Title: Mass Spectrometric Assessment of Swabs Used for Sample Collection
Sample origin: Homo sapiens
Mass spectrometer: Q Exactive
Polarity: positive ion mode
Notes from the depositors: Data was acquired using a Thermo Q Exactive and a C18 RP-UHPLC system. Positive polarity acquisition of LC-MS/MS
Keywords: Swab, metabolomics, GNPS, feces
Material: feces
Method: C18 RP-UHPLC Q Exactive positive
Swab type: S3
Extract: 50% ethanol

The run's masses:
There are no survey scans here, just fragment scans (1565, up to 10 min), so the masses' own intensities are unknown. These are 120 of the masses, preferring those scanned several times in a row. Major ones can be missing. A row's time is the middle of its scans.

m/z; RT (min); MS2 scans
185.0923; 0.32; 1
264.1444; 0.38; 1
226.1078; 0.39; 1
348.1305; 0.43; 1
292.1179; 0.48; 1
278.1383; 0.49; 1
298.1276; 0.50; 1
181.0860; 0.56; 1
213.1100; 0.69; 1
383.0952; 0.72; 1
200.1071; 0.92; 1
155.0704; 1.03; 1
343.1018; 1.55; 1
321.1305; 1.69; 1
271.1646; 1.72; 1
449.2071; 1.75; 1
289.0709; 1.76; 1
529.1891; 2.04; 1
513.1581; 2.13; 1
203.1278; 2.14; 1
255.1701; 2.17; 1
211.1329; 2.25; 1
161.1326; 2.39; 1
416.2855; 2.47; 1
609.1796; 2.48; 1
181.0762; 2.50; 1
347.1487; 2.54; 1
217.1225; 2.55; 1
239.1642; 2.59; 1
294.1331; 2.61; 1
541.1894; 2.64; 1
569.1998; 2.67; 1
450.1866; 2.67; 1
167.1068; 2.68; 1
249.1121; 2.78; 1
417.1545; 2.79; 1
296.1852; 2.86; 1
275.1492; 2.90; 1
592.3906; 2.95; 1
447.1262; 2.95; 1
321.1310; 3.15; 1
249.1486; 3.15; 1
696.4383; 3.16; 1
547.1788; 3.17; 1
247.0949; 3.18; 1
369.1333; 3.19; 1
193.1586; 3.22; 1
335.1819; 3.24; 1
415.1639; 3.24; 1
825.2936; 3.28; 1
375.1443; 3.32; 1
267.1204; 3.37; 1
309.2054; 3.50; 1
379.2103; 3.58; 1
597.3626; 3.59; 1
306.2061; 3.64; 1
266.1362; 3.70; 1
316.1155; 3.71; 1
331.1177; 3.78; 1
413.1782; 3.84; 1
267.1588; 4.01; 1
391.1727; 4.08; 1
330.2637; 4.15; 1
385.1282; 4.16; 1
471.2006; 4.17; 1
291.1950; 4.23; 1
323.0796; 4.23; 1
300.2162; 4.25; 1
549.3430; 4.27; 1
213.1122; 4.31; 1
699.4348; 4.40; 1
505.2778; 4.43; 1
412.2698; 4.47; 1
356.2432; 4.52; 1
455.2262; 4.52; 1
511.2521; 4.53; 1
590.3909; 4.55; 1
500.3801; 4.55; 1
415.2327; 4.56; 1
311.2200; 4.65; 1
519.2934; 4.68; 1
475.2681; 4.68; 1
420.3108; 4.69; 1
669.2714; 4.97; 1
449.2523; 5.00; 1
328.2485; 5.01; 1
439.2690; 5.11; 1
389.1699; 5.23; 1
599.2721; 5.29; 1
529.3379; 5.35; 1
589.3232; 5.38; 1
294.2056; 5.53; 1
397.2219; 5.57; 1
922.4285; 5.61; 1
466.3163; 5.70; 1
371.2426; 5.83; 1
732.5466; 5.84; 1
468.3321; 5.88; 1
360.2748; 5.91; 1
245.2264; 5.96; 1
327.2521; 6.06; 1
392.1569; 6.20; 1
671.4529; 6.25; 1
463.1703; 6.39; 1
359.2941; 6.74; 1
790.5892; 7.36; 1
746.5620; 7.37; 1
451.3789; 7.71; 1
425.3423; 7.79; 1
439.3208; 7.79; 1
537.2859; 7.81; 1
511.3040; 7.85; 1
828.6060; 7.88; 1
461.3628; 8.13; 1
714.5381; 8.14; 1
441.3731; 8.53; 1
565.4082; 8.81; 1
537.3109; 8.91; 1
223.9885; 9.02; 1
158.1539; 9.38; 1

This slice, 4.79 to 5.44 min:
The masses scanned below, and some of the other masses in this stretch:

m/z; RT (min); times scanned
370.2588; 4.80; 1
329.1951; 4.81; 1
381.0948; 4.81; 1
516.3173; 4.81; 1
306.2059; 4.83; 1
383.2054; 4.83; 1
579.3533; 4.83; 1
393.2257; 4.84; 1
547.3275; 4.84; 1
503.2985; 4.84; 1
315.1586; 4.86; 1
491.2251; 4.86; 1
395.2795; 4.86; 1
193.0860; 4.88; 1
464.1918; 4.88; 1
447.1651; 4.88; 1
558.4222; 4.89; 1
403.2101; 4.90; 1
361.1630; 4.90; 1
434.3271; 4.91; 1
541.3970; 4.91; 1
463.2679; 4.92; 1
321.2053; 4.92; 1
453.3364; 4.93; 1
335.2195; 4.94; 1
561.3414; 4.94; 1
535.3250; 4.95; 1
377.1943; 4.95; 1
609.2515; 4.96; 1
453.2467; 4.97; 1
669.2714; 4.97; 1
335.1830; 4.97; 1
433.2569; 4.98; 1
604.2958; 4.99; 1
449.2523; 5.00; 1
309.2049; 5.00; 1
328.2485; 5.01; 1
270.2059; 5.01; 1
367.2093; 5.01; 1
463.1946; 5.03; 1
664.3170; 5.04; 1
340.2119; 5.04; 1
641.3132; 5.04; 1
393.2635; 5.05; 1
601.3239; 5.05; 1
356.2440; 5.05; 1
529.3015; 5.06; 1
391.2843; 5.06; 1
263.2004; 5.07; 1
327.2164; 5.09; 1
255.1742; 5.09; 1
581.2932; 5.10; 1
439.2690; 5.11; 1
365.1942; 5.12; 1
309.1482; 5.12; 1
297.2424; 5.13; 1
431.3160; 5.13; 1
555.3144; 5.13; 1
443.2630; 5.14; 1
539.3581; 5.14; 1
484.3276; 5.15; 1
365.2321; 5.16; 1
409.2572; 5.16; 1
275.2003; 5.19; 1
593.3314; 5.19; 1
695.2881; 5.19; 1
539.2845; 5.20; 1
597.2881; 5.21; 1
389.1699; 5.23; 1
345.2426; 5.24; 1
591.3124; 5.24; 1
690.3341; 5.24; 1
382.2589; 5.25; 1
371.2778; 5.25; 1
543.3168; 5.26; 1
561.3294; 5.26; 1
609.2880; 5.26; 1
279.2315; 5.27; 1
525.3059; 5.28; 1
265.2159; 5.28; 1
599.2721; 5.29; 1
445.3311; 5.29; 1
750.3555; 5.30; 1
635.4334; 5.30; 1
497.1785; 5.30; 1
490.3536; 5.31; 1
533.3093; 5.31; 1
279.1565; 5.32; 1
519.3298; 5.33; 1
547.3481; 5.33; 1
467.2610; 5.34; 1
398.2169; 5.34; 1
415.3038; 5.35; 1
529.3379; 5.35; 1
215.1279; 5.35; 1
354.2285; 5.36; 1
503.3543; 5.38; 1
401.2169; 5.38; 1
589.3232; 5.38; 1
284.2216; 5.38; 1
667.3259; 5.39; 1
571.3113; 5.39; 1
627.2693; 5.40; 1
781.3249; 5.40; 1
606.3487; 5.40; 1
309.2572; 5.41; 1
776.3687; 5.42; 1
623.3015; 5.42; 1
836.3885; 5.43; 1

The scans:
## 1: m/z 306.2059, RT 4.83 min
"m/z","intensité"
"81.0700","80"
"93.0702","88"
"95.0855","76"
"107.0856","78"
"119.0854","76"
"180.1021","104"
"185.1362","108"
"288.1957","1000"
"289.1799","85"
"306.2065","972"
Composition C18H28NO3+; not identified further.
Annotated peaks:
  m/z 81.0700 C6H9+
  m/z 93.0702 C7H9+
  m/z 95.0855 C7H11+
  m/z 107.0856 C8H11+
  m/z 119.0854 C9H11+
  m/z 180.1021 C10H14NO2+
  m/z 288.1957 C18H26NO2+ (H2O lost)
  m/z 289.1799 C18H25O3+ (NH3 lost)
  m/z 306.2065 C18H28NO3+ precursor

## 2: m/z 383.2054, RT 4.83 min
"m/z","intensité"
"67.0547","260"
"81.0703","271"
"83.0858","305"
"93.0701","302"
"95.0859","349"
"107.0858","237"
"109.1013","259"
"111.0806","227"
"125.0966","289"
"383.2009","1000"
Low-mass fragments fit 125.0966 C8H13O+, 111.0806 C7H11O+, 109.1013 C8H13+, 107.0858 C8H11+, 95.0859 C7H11+, 93.0701 C7H9+, 83.0858 C6H11+, 81.0703 C6H9+, 67.0547 C5H7+. Candidate ion formulas, none certain: C14H32N4O6P+, score 0.08.

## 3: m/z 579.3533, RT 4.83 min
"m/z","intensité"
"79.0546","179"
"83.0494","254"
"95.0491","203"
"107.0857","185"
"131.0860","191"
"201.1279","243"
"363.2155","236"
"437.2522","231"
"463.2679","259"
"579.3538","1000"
Candidate ion formulas, none certain: C32H51O9+, score 0.84. Assuming C32H51O9+: assigned ions: 463.2679 C26H39O7+, 437.2522 C24H37O7+, 363.2155 C21H31O5+, 201.1279 C14H17O+, 131.0860 C10H11+, 107.0857 C8H11+, 95.0491 C6H7O+, 83.0494 C5H7O+, 79.0546 C6H7+.

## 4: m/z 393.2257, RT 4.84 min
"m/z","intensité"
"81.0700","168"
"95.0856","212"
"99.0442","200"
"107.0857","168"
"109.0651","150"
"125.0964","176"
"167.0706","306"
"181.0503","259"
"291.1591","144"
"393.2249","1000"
Ion formula probably C20H34NaO6+. This scan alone may not settle the call.
Annotated peaks:
  m/z 81.0700 C6H9+
  m/z 95.0856 C7H11+
  m/z 99.0442 C5H7O2+
  m/z 107.0857 C8H11+
  m/z 109.0651 C7H9O+
  m/z 125.0964 C8H13O+
  m/z 167.0706 C9H11O3+
  m/z 181.0503 C9H9O4+
  m/z 291.1591 C17H23O4+
  m/z 393.2249 C20H34NaO6+ precursor

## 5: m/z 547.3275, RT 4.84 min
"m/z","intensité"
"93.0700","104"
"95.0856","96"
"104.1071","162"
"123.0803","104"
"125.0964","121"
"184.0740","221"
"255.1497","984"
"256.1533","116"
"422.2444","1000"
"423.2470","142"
C32H43N4O4+; most likely C32H42N4O4 as [M+H]+. No structure assigned. This scan alone may not settle the call.
Annotated peaks:
  m/z 93.0700 C7H9+
  m/z 95.0856 C7H11+
  m/z 104.1071 C5H14NO+
  m/z 123.0803 C8H11O+
  m/z 125.0964 C8H13O+
  m/z 255.1497 C16H19N2O+
  m/z 422.2444 C25H32N3O3+

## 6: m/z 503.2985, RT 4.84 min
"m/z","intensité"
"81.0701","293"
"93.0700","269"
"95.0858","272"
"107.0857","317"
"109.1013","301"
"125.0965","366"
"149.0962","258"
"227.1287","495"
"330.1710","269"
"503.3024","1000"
Low-mass fragments fit 149.0962 C10H13O+, 125.0965 C8H13O+, 109.1013 C8H13+, 107.0857 C8H11+, 95.0858 C7H11+, 93.0700 C7H9+, 81.0701 C6H9+. Candidate ion formulas, none certain: C29H43O7+, score 0.21; C27H44NaO7+, score 0.13. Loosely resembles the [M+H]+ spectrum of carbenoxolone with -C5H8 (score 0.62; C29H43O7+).

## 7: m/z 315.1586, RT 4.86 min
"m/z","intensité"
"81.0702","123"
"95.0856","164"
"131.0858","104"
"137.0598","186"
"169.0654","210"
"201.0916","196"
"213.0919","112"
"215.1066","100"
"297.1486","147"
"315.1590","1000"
Composition C19H23O4+; not identified further.
Annotated peaks:
  m/z 81.0702 C6H9+
  m/z 95.0856 C7H11+
  m/z 131.0858 C10H11+
  m/z 137.0598 C8H9O2+
  m/z 169.0654 C12H9O+
  m/z 201.0916 C13H13O2+
  m/z 213.0919 C14H13O2+
  m/z 215.1066 C14H15O2+
  m/z 297.1486 C19H21O3+ (H2O lost)
  m/z 315.1590 C19H23O4+ precursor

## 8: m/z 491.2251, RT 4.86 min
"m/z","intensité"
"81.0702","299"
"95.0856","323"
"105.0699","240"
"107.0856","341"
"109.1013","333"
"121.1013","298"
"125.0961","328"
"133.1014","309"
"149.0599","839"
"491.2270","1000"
Ion formula probably C24H36NaO9+. This ion alone may not settle the call.
Annotated peaks:
  m/z 81.0702 C6H9+
  m/z 95.0856 C7H11+
  m/z 105.0699 C8H9+
  m/z 107.0856 C8H11+
  m/z 109.1013 C8H13+
  m/z 121.1013 C9H13+
  m/z 125.0961 C8H13O+
  m/z 133.1014 C10H13+
  m/z 149.0599 C9H9O2+
  m/z 491.2270 C24H36NaO9+ precursor

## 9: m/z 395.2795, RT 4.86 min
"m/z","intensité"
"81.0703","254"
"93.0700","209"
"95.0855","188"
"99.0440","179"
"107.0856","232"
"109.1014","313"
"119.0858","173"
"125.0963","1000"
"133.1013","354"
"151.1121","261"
Composition C23H39O5+; not identified further.
Annotated peaks:
  m/z 81.0703 C6H9+
  m/z 93.0700 C7H9+
  m/z 95.0855 C7H11+
  m/z 99.0440 C5H7O2+
  m/z 107.0856 C8H11+
  m/z 109.1014 C8H13+
  m/z 119.0858 C9H11+
  m/z 125.0963 C8H13O+
  m/z 133.1013 C10H13+
  m/z 151.1121 C10H15O+

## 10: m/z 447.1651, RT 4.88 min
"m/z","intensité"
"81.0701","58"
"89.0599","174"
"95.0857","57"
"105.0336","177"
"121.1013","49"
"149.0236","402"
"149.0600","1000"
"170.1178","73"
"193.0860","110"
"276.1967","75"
Ion formula probably C23H27O9+.
Annotated peaks:
  m/z 81.0701 C6H9+
  m/z 89.0599 C4H9O2+
  m/z 95.0857 C7H11+
  m/z 105.0336 C7H5O+
  m/z 121.1013 C9H13+
  m/z 149.0236 C8H5O3+
  m/z 149.0600 C9H9O2+
  m/z 193.0860 C11H13O3+

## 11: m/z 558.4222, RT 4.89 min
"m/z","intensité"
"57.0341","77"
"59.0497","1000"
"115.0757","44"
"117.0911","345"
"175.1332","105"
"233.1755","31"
Likely PPG (9), CC(O)COC(C)COC(C)COC(C)COC(C)COC(C)COC(C)COC(C)COC(C)CO (C27H56O10, [M+NH4]+). Likely class: Organooxygen compounds.
Possible structures for C27H56O10 [M+NH4]+ (probability):
  PPG (9), CC(O)COC(C)COC(C)COC(C)COC(C)COC(C)COC(C)COC(C)COC(C)CO (90%)
  none of these (10%)
Annotated peaks:
  m/z 57.0341 C3H5O+
  m/z 59.0497 C3H7O+
  m/z 115.0757 C6H11O2+
  m/z 117.0911 C6H13O2+
  m/z 175.1332 C9H19O3+

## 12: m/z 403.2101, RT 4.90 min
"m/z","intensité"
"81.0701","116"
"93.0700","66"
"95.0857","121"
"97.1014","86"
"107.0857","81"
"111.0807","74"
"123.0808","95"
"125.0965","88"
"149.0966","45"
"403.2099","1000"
Ion formula probably C21H32NaO6+. This scan alone may not settle the call.
Annotated peaks:
  m/z 81.0701 C6H9+
  m/z 93.0700 C7H9+
  m/z 95.0857 C7H11+
  m/z 97.1014 C7H13+
  m/z 107.0857 C8H11+
  m/z 111.0807 C7H11O+
  m/z 123.0808 C8H11O+
  m/z 125.0965 C8H13O+
  m/z 149.0966 C10H13O+
  m/z 403.2099 C21H32NaO6+ precursor

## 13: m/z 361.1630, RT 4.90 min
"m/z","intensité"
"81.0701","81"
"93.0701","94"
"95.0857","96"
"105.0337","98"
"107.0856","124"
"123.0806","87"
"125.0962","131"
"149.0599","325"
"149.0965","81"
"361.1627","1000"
Ion formula probably C18H26NaO6+. This scan alone may not settle the call.
Annotated peaks:
  m/z 81.0701 C6H9+
  m/z 93.0701 C7H9+
  m/z 95.0857 C7H11+
  m/z 105.0337 C7H5O+
  m/z 107.0856 C8H11+
  m/z 123.0806 C8H11O+
  m/z 125.0962 C8H13O+
  m/z 149.0599 C9H9O2+
  m/z 149.0965 C10H13O+
  m/z 361.1627 C18H26NaO6+ precursor

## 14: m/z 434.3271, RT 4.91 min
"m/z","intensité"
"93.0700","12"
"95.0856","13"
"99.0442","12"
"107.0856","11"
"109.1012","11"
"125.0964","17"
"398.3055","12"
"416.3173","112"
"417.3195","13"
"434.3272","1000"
Composition C26H44NO4+; not identified further.
Annotated peaks:
  m/z 93.0700 C7H9+
  m/z 95.0856 C7H11+
  m/z 99.0442 C5H7O2+
  m/z 107.0856 C8H11+
  m/z 109.1012 C8H13+
  m/z 125.0964 C8H13O+
  m/z 398.3055 C26H40NO2+ (2 H2O lost)
  m/z 416.3173 C26H42NO3+ (H2O lost)
  m/z 434.3272 C26H44NO4+ precursor

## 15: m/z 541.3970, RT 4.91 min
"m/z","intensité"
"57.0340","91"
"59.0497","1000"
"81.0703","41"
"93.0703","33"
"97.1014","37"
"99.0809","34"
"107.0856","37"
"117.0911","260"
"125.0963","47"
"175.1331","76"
Elutes with scan 11, and the two masses fit one molecule, C27H56O10, as [M+NH4]+ there and [M+H]+ here. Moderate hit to PPG (9), CC(O)COC(C)COC(C)COC(C)COC(C)COC(C)COC(C)COC(C)COC(C)CO; C27H56O10 as [M+H]+. The formula is firmer than the structure. Compound class: Organic oxygen compounds / Organooxygen compounds.
Annotated peaks:
  m/z 57.0340 C3H5O+
  m/z 59.0497 C3H7O+
  m/z 99.0809 C6H11O+
  m/z 117.0911 C6H13O2+
  m/z 175.1331 C9H19O3+

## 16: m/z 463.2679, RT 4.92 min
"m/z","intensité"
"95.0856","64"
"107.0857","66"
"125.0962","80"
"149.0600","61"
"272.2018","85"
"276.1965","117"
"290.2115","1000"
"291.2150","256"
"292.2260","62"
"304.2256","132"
Ion formula probably C24H40NaO7+. This ion alone may not settle the call.

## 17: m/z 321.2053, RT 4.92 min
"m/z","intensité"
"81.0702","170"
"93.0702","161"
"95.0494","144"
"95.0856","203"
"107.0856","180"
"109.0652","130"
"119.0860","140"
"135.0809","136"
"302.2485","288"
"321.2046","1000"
Composition C19H29O4+; not identified further.
Annotated peaks:
  m/z 81.0702 C6H9+
  m/z 93.0702 C7H9+
  m/z 95.0494 C6H7O+
  m/z 95.0856 C7H11+
  m/z 107.0856 C8H11+
  m/z 109.0652 C7H9O+
  m/z 119.0860 C9H11+
  m/z 135.0809 C9H11O+
  m/z 321.2046 C19H29O4+ precursor

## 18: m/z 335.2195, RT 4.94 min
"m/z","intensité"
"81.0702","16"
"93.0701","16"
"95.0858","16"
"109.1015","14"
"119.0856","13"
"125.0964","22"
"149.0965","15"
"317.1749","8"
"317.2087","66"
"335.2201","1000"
Ion formula probably C18H32NaO4+. This ion alone may not settle the call.
Annotated peaks:
  m/z 81.0702 C6H9+
  m/z 93.0701 C7H9+
  m/z 95.0858 C7H11+
  m/z 109.1015 C8H13+
  m/z 119.0856 C9H11+
  m/z 125.0964 C8H13O+
  m/z 149.0965 C10H13O+
  m/z 317.2087 C18H30NaO3+ (H2O lost)
  m/z 335.2201 C18H32NaO4+ precursor

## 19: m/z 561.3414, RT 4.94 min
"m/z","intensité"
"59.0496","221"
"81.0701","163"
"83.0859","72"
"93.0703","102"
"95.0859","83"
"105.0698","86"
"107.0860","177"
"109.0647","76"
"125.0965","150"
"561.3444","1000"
Low-mass fragments fit 125.0965 C8H13O+, 107.0860 C8H11+, 105.0698 C8H9+, 95.0859 C7H11+, 93.0703 C7H9+, 83.0859 C6H11+, 81.0701 C6H9+, 59.0496 C3H7O+.

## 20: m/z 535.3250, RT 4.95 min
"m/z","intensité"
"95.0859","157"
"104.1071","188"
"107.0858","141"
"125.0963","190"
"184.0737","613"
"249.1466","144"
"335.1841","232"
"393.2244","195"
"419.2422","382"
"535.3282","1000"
Low-mass fragments fit 125.0963 C8H13O+, 107.0858 C8H11+, 104.1071 C5H14NO+, 95.0859 C7H11+.

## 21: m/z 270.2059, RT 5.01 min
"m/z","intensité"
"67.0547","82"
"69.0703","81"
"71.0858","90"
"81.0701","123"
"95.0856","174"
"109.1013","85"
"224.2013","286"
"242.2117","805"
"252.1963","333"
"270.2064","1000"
Composition C15H28NO3+; not identified further.
Annotated peaks:
  m/z 67.0547 C5H7+
  m/z 69.0703 C5H9+
  m/z 71.0858 C5H11+
  m/z 81.0701 C6H9+
  m/z 95.0856 C7H11+
  m/z 109.1013 C8H13+
  m/z 224.2013 C14H26NO+ (CH2O2 lost)
  m/z 242.2117 C14H28NO2+ (CO lost)
  m/z 252.1963 C15H26NO2+ (H2O lost)
  m/z 270.2064 C15H28NO3+ precursor

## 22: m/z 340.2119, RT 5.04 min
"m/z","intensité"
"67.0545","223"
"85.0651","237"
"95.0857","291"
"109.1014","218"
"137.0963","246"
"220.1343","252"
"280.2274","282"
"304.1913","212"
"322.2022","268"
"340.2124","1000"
Composition C18H30NO5+; not identified further.
Annotated peaks:
  m/z 67.0545 C5H7+
  m/z 85.0651 C5H9O+
  m/z 95.0857 C7H11+
  m/z 109.1014 C8H13+
  m/z 137.0963 C9H13O+
  m/z 220.1343 C13H18NO2+
  m/z 304.1913 C18H26NO3+ (2 H2O lost)
  m/z 322.2022 C18H28NO4+ (H2O lost)
  m/z 340.2124 C18H30NO5+ precursor

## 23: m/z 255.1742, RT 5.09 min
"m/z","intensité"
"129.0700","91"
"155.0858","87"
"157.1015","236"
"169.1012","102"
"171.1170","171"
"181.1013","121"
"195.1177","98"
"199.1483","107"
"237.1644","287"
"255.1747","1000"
Composition C18H23O+; not identified further.
Annotated peaks:
  m/z 129.0700 C10H9+
  m/z 155.0858 C12H11+
  m/z 157.1015 C12H13+ (C6H10O lost)
  m/z 169.1012 C13H13+ (C5H10O lost)
  m/z 171.1170 C13H15+ (C5H8O lost)
  m/z 181.1013 C14H13+ (C4H10O lost)
  m/z 195.1177 C15H15+ (C3H8O lost)
  m/z 199.1483 C15H19+ (C3H4O lost)
  m/z 237.1644 C18H21+ (H2O lost)
  m/z 255.1747 C18H23O+ precursor

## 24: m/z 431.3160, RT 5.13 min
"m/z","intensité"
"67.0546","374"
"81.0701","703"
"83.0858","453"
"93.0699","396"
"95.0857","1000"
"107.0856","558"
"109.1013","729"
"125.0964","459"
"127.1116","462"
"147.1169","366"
C27H43O4+; most likely C27H42O4 as [M+H]+. No structure assigned.
Annotated peaks:
  m/z 67.0546 C5H7+
  m/z 81.0701 C6H9+
  m/z 83.0858 C6H11+
  m/z 93.0699 C7H9+
  m/z 95.0857 C7H11+
  m/z 107.0856 C8H11+
  m/z 109.1013 C8H13+
  m/z 125.0964 C8H13O+
  m/z 127.1116 C8H15O+
  m/z 147.1169 C11H15+

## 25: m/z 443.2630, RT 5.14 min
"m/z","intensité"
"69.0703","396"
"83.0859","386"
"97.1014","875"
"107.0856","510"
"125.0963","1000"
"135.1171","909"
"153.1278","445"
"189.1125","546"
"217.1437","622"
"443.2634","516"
Composition C23H39O8+; not identified further.
Annotated peaks:
  m/z 69.0703 C5H9+
  m/z 83.0859 C6H11+
  m/z 97.1014 C7H13+
  m/z 107.0856 C8H11+
  m/z 125.0963 C8H13O+
  m/z 135.1171 C10H15+
  m/z 153.1278 C10H17O+
  m/z 189.1125 C9H17O4+
  m/z 217.1437 C11H21O4+
  m/z 443.2634 C23H39O8+ precursor

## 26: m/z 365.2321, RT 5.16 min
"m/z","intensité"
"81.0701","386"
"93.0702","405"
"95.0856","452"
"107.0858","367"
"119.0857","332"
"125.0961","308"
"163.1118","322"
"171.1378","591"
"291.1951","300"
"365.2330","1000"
Composition C21H33O5+; not identified further.
Annotated peaks:
  m/z 81.0701 C6H9+
  m/z 93.0702 C7H9+
  m/z 95.0856 C7H11+
  m/z 107.0858 C8H11+
  m/z 119.0857 C9H11+
  m/z 125.0961 C8H13O+
  m/z 163.1118 C11H15O+
  m/z 171.1378 C10H19O2+
  m/z 291.1951 C18H27O3+ (C3H6O2 lost)
  m/z 365.2330 C21H33O5+ precursor

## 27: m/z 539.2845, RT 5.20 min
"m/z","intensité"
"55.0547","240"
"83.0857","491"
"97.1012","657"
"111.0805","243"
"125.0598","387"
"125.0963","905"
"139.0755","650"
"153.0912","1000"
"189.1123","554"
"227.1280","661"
Composition C28H43O10+; not identified further.
Annotated peaks:
  m/z 55.0547 C4H7+
  m/z 83.0857 C6H11+
  m/z 97.1012 C7H13+
  m/z 111.0805 C7H11O+
  m/z 125.0598 C7H9O2+
  m/z 125.0963 C8H13O+
  m/z 139.0755 C8H11O2+
  m/z 153.0912 C9H13O2+
  m/z 189.1123 C9H17O4+
  m/z 227.1280 C12H19O4+

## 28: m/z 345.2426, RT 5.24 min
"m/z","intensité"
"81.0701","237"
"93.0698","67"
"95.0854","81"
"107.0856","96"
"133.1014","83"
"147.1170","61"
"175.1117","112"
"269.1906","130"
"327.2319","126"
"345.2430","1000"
Composition C22H33O3+; not identified further. Likely class: Steroids and steroid derivatives.
Possible structures for C22H32O3 [M+H]+ (probability):
  CC(C=O)C1CCC2C3C(=O)C=C4CC(O)CCC4(C)C3CCC12C (in silico) (8%)
  CC(C=O)C1CCC2C3=CC=C4CC(O)(O)CCC4(C)C3CCC21C (3%)
  CC(C=O)C1CCC2C3=CC=C4CCCC(O)(O)C4(C)C3CCC21C (3%)
  none of these (86%)
Annotated peaks:
  m/z 81.0701 C6H9+
  m/z 93.0698 C7H9+
  m/z 95.0854 C7H11+
  m/z 107.0856 C8H11+
  m/z 133.1014 C10H13+
  m/z 147.1170 C11H15+
  m/z 175.1117 C12H15O+
  m/z 269.1906 C19H25O+ (C3H8O2 lost)
  m/z 327.2319 C22H31O2+ (H2O lost)
  m/z 345.2430 C22H33O3+ precursor

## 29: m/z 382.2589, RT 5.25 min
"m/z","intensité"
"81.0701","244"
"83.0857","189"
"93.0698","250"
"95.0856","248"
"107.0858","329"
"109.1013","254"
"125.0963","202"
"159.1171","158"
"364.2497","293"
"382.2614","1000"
Composition C21H36NO5+; not identified further.
Annotated peaks:
  m/z 81.0701 C6H9+
  m/z 83.0857 C6H11+
  m/z 93.0698 C7H9+
  m/z 95.0856 C7H11+
  m/z 107.0858 C8H11+
  m/z 109.1013 C8H13+
  m/z 125.0963 C8H13O+
  m/z 159.1171 C12H15+
  m/z 364.2497 C21H34NO4+ (H2O lost)
  m/z 382.2614 C21H36NO5+ precursor

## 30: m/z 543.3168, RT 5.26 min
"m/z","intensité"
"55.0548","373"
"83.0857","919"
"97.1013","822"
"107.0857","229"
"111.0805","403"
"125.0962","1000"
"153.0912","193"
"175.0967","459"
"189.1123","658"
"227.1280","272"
Composition C28H47O10+; not identified further. This ion alone may not settle the call.
Annotated peaks:
  m/z 55.0548 C4H7+
  m/z 83.0857 C6H11+
  m/z 97.1013 C7H13+
  m/z 107.0857 C8H11+
  m/z 111.0805 C7H11O+
  m/z 125.0962 C8H13O+
  m/z 153.0912 C9H13O2+
  m/z 175.0967 C8H15O4+
  m/z 189.1123 C9H17O4+
  m/z 227.1280 C12H19O4+

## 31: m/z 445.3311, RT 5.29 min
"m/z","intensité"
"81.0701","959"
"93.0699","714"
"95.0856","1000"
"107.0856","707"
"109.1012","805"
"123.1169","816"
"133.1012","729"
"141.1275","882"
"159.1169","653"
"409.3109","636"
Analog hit: Deoxycholic acid | CC(CCC(=O)O)C1CCC2C3CCC4CC(O)CCC4(C)C3CC(O)C12C | [M+H-H2O]+ | delta +70.0419 | +C4H6O. Ion formula C28H45O4+. The scaffold is a hypothesis.
Annotated peaks:
  m/z 81.0701 C6H9+
  m/z 93.0699 C7H9+
  m/z 95.0856 C7H11+
  m/z 107.0856 C8H11+
  m/z 109.1012 C8H13+
  m/z 123.1169 C9H15+
  m/z 133.1012 C10H13+
  m/z 159.1169 C12H15+
  m/z 409.3109 C28H41O2+ (2 H2O lost)

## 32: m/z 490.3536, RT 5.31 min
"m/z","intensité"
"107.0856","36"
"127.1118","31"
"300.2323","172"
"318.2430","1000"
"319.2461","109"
Candidate ion formulas, none certain: C29H48NO5+, score 0.82. Assuming C29H48NO5+: fragments: 318.2430 C20H32NO2+, 300.2323 C20H30NO+.

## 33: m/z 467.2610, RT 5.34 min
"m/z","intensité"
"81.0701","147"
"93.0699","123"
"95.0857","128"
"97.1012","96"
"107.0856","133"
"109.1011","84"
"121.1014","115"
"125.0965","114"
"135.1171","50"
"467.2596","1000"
Low-mass fragments fit 135.1171 C10H15+, 125.0965 C8H13O+, 121.1014 C9H13+, 109.1011 C8H13+, 107.0856 C8H11+, 97.1012 C7H13+, 95.0857 C7H11+, 93.0699 C7H9+, 81.0701 C6H9+. Candidate ion formulas, none certain: C20H39N2O10+, score 0.25.

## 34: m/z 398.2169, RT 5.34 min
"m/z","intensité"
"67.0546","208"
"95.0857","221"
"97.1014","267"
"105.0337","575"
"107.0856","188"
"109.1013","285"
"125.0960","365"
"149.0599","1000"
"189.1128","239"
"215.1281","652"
C20H32NO7+; most likely C20H28O7 as [M+NH4]+. No structure assigned. Likely class: Benzene and substituted derivatives.
Possible structures for C20H28O7 [M+NH4]+ (probability):
  O=C(O)CCCCCCCC(=O)OCCOCCOC(=O)c1ccccc1 (in silico) (20%)
  none of these (80%)
Annotated peaks:
  m/z 67.0546 C5H7+
  m/z 95.0857 C7H11+
  m/z 97.1014 C7H13+
  m/z 105.0337 C7H5O+
  m/z 107.0856 C8H11+
  m/z 109.1013 C8H13+
  m/z 125.0960 C8H13O+
  m/z 149.0599 C9H9O2+
  m/z 189.1128 C9H17O4+
  m/z 215.1281 C11H19O4+

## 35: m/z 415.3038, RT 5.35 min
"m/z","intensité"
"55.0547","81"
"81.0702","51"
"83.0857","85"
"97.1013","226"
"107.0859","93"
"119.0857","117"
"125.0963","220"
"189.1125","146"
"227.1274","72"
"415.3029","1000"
Low-mass fragments fit 125.0963 C8H13O+, 119.0857 C9H11+, 107.0859 C8H11+, 97.1013 C7H13+, 83.0857 C6H11+, 81.0702 C6H9+, 55.0547 C4H7+. Candidate ion formulas, none certain: C23H43O6+, score 0.45. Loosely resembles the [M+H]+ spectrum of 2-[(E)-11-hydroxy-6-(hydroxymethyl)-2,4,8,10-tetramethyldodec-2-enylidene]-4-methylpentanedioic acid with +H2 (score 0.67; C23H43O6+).

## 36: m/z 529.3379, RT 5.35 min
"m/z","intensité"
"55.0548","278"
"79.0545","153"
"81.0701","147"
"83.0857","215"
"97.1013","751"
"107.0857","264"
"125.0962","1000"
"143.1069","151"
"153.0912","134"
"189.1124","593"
Ion formula probably C28H49O9+. This ion alone may not settle the call.
Annotated peaks:
  m/z 55.0548 C4H7+
  m/z 79.0545 C6H7+
  m/z 81.0701 C6H9+
  m/z 83.0857 C6H11+
  m/z 97.1013 C7H13+
  m/z 107.0857 C8H11+
  m/z 125.0962 C8H13O+
  m/z 143.1069 C8H15O2+
  m/z 153.0912 C9H13O2+
  m/z 189.1124 C9H17O4+

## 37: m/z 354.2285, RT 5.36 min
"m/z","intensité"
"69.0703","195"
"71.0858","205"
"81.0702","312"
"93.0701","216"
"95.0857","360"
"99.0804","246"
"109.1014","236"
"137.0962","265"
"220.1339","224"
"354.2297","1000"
Ion formula probably C19H32NO5+.
Annotated peaks:
  m/z 69.0703 C5H9+
  m/z 71.0858 C5H11+
  m/z 81.0702 C6H9+
  m/z 93.0701 C7H9+
  m/z 95.0857 C7H11+
  m/z 99.0804 C6H11O+
  m/z 109.1014 C8H13+
  m/z 137.0962 C9H13O+
  m/z 220.1339 C13H18NO2+
  m/z 354.2297 C19H32NO5+ precursor

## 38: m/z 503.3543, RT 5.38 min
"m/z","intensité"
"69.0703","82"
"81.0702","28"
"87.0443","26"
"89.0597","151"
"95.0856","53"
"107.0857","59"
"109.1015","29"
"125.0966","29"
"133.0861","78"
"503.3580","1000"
Ion formula probably C25H52NaO8+. This ion alone may not settle the call.
Annotated peaks:
  m/z 69.0703 C5H9+
  m/z 81.0702 C6H9+
  m/z 87.0443 C4H7O2+
  m/z 89.0597 C4H9O2+
  m/z 95.0856 C7H11+
  m/z 107.0857 C8H11+
  m/z 109.1015 C8H13+
  m/z 125.0966 C8H13O+
  m/z 133.0861 C6H13O3+
  m/z 503.3580 C25H52NaO8+ precursor

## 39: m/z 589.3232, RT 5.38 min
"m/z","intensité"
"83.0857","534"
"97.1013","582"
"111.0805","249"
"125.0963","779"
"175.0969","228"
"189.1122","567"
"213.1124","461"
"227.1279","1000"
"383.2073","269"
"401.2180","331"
Ion formula probably C29H49O12+.
Annotated peaks:
  m/z 83.0857 C6H11+
  m/z 97.1013 C7H13+
  m/z 111.0805 C7H11O+
  m/z 125.0963 C8H13O+
  m/z 175.0969 C8H15O4+
  m/z 189.1122 C9H17O4+
  m/z 213.1124 C11H17O4+
  m/z 227.1279 C12H19O4+
  m/z 383.2073 C20H31O7+
  m/z 401.2180 C20H33O8+

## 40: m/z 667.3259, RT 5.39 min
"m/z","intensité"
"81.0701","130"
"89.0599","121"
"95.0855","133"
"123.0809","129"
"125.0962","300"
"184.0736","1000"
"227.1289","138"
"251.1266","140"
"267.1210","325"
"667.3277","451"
Low-mass fragments fit 125.0962 C8H13O+, 123.0809 C8H11O+, 95.0855 C7H11+, 89.0599 C4H9O2+, 81.0701 C6H9+.

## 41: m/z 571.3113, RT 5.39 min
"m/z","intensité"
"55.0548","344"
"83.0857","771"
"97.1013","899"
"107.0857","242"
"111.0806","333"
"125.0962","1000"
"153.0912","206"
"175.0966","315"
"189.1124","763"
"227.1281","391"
C29H47O11+; most likely C29H46O11 as [M+H]+. No structure assigned.
Annotated peaks:
  m/z 55.0548 C4H7+
  m/z 83.0857 C6H11+
  m/z 97.1013 C7H13+
  m/z 107.0857 C8H11+
  m/z 111.0806 C7H11O+
  m/z 125.0962 C8H13O+
  m/z 153.0912 C9H13O2+
  m/z 175.0966 C8H15O4+
  m/z 189.1124 C9H17O4+
  m/z 227.1281 C12H19O4+

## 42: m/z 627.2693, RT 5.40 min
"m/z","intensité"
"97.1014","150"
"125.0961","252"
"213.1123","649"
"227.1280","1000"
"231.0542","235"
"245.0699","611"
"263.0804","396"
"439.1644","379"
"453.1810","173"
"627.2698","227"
Composition C36H39N2O8+; not identified further. This scan alone may not settle the call.
Annotated peaks:
  m/z 97.1014 C7H13+
  m/z 125.0961 C8H13O+
  m/z 213.1123 C11H17O4+
  m/z 227.1280 C12H19O4+
  m/z 263.0804 C13H13NO5+•
  m/z 439.1644 C27H23N2O4+
  m/z 453.1810 C28H25N2O4+
  m/z 627.2698 C36H39N2O8+ precursor

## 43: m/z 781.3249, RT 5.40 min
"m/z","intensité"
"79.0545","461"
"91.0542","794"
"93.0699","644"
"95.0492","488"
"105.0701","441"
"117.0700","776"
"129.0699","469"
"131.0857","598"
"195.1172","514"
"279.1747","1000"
C36H54NaO17+; most likely C36H54O17 as [M+Na]+. No structure assigned. This ion alone may not settle the call.
Annotated peaks:
  m/z 79.0545 C6H7+
  m/z 91.0542 C7H7+
  m/z 93.0699 C7H9+
  m/z 95.0492 C6H7O+
  m/z 105.0701 C8H9+
  m/z 117.0700 C9H9+
  m/z 129.0699 C10H9+
  m/z 131.0857 C10H11+
  m/z 195.1172 C15H15+
  m/z 279.1747 C20H23O+

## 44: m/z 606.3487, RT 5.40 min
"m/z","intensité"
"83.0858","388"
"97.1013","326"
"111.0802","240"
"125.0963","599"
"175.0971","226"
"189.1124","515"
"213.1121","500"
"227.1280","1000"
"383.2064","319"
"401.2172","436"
Ion formula probably C29H52NO12+.
Annotated peaks:
  m/z 83.0858 C6H11+
  m/z 97.1013 C7H13+
  m/z 111.0802 C7H11O+
  m/z 125.0963 C8H13O+
  m/z 175.0971 C8H15O4+
  m/z 189.1124 C9H17O4+
  m/z 213.1121 C11H17O4+
  m/z 227.1280 C12H19O4+
  m/z 383.2064 C20H31O7+
  m/z 401.2172 C20H33O8+

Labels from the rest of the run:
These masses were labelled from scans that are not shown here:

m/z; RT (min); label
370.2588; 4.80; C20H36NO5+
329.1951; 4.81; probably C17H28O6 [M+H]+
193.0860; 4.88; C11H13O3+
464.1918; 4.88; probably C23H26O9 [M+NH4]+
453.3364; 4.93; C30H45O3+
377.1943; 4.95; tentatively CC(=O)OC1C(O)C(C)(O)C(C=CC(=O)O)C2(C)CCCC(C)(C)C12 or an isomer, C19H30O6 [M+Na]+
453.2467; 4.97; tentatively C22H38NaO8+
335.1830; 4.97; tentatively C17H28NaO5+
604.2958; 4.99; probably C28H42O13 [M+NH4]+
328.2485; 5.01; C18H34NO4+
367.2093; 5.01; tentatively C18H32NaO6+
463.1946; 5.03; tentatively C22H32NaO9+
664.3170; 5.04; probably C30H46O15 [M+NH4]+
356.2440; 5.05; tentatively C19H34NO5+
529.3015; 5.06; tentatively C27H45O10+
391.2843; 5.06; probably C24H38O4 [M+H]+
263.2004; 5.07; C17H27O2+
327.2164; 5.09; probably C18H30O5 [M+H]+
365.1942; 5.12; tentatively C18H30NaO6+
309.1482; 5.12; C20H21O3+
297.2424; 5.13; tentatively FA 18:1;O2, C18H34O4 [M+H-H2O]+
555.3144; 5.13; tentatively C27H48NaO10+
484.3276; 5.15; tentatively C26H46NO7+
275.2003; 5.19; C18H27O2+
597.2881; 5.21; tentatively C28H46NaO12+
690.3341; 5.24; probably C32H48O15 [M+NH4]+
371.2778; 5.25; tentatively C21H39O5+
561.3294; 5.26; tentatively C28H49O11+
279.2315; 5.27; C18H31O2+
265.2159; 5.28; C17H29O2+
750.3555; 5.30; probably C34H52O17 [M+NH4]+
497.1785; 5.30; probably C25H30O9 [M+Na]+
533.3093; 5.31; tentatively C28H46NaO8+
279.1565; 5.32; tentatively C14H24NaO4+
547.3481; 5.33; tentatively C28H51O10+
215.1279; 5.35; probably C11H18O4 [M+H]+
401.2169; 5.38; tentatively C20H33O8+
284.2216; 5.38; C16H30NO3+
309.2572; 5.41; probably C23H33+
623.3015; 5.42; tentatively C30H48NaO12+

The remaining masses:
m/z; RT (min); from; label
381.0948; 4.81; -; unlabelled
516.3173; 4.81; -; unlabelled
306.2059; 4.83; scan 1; C18H28NO3+
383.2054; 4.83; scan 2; unlabelled
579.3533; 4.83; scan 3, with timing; probably [M+K]+ of the molecule that gives 558.4222 (likely PPG (9)), usually a lab contaminant
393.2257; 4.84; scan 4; tentatively C20H34NaO6+
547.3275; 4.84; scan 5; probably C32H42N4O4 [M+H]+
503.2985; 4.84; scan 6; unlabelled
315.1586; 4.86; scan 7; C19H23O4+
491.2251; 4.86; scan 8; tentatively C24H36NaO9+
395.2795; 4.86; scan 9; C23H39O5+
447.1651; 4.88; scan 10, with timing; probably [M+H]+ of the molecule that gives 464.1918 (C23H26O9)
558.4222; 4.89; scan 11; likely PPG (9), C27H56O10 [M+NH4]+, usually a lab contaminant
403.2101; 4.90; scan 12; tentatively C21H32NaO6+
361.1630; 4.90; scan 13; tentatively C18H26NaO6+
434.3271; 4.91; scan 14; C26H44NO4+
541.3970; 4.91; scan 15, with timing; probably [M+H]+ of the molecule that gives 558.4222 (likely PPG (9)), usually a lab contaminant
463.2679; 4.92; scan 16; tentatively C24H40NaO7+
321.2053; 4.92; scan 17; C19H29O4+
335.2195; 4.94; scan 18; tentatively C18H32NaO4+
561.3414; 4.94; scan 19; unlabelled
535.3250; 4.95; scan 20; unlabelled
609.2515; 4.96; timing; probably [M+Na]+ of the molecule that gives 604.2958 (C28H42O13)
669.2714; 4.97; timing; probably [M+Na]+ of the molecule that gives 664.3170 (C30H46O15)
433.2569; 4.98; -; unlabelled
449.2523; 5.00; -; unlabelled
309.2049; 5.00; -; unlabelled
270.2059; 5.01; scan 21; C15H28NO3+
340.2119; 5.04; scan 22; C18H30NO5+
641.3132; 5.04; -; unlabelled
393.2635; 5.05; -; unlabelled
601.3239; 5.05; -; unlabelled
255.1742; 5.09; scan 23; C18H23O+
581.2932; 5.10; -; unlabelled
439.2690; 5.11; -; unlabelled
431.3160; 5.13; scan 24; probably C27H42O4 [M+H]+
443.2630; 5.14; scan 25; C23H39O8+
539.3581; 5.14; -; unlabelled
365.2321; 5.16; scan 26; C21H33O5+
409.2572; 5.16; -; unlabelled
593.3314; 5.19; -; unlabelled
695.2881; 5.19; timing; probably [M+Na]+ of the molecule that gives 690.3341 (C32H48O15)
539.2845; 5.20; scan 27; C28H43O10+
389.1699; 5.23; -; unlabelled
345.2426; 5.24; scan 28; C22H33O3+
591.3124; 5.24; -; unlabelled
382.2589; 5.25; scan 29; C21H36NO5+
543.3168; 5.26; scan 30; probably C28H47O10+
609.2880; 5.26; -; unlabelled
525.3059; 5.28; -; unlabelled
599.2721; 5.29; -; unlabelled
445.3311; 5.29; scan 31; C28H45O4+
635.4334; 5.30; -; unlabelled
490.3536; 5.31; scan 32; unlabelled
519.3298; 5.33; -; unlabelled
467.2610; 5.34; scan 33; unlabelled
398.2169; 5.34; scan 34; probably C20H28O7 [M+NH4]+
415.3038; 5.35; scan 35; unlabelled
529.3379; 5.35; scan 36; tentatively C28H49O9+
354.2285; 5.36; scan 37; tentatively C19H32NO5+
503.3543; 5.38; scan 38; tentatively C25H52NaO8+
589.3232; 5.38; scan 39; tentatively C29H49O12+
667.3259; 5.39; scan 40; unlabelled
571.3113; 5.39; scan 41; probably C29H46O11 [M+H]+
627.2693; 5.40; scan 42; probably C36H39N2O8+
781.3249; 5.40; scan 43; probably C36H54O17 [M+Na]+
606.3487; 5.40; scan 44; tentatively C29H52NO12+
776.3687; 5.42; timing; probably [M+NH4]+ of the molecule that gives 781.3249 (C36H54O17)
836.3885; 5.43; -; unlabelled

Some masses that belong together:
- At 4.88 min, 2 masses probably come from one molecule, C23H26O9: 464.1918 [M+NH4]+ and 447.1651 [M+H]+.
- At 4.89 min, 3 masses probably come from one molecule, likely PPG (9) (C27H56O10), usually a lab contaminant: 558.4222 [M+NH4]+, 541.3970 [M+H]+ and 579.3533 [M+K]+.
- At 4.99 min, 2 masses probably come from one molecule, C28H42O13: 604.2958 [M+NH4]+ and 609.2515 [M+Na]+.
- At 5.04 min, 2 masses probably come from one molecule, C30H46O15: 664.3170 [M+NH4]+ and 669.2714 [M+Na]+.
- At 5.24 min, 2 masses probably come from one molecule, C32H48O15: 690.3341 [M+NH4]+ and 695.2881 [M+Na]+.
- At 5.40 min, 2 masses probably come from one molecule, C36H54O17: 781.3249 [M+Na]+ and 776.3687 [M+NH4]+.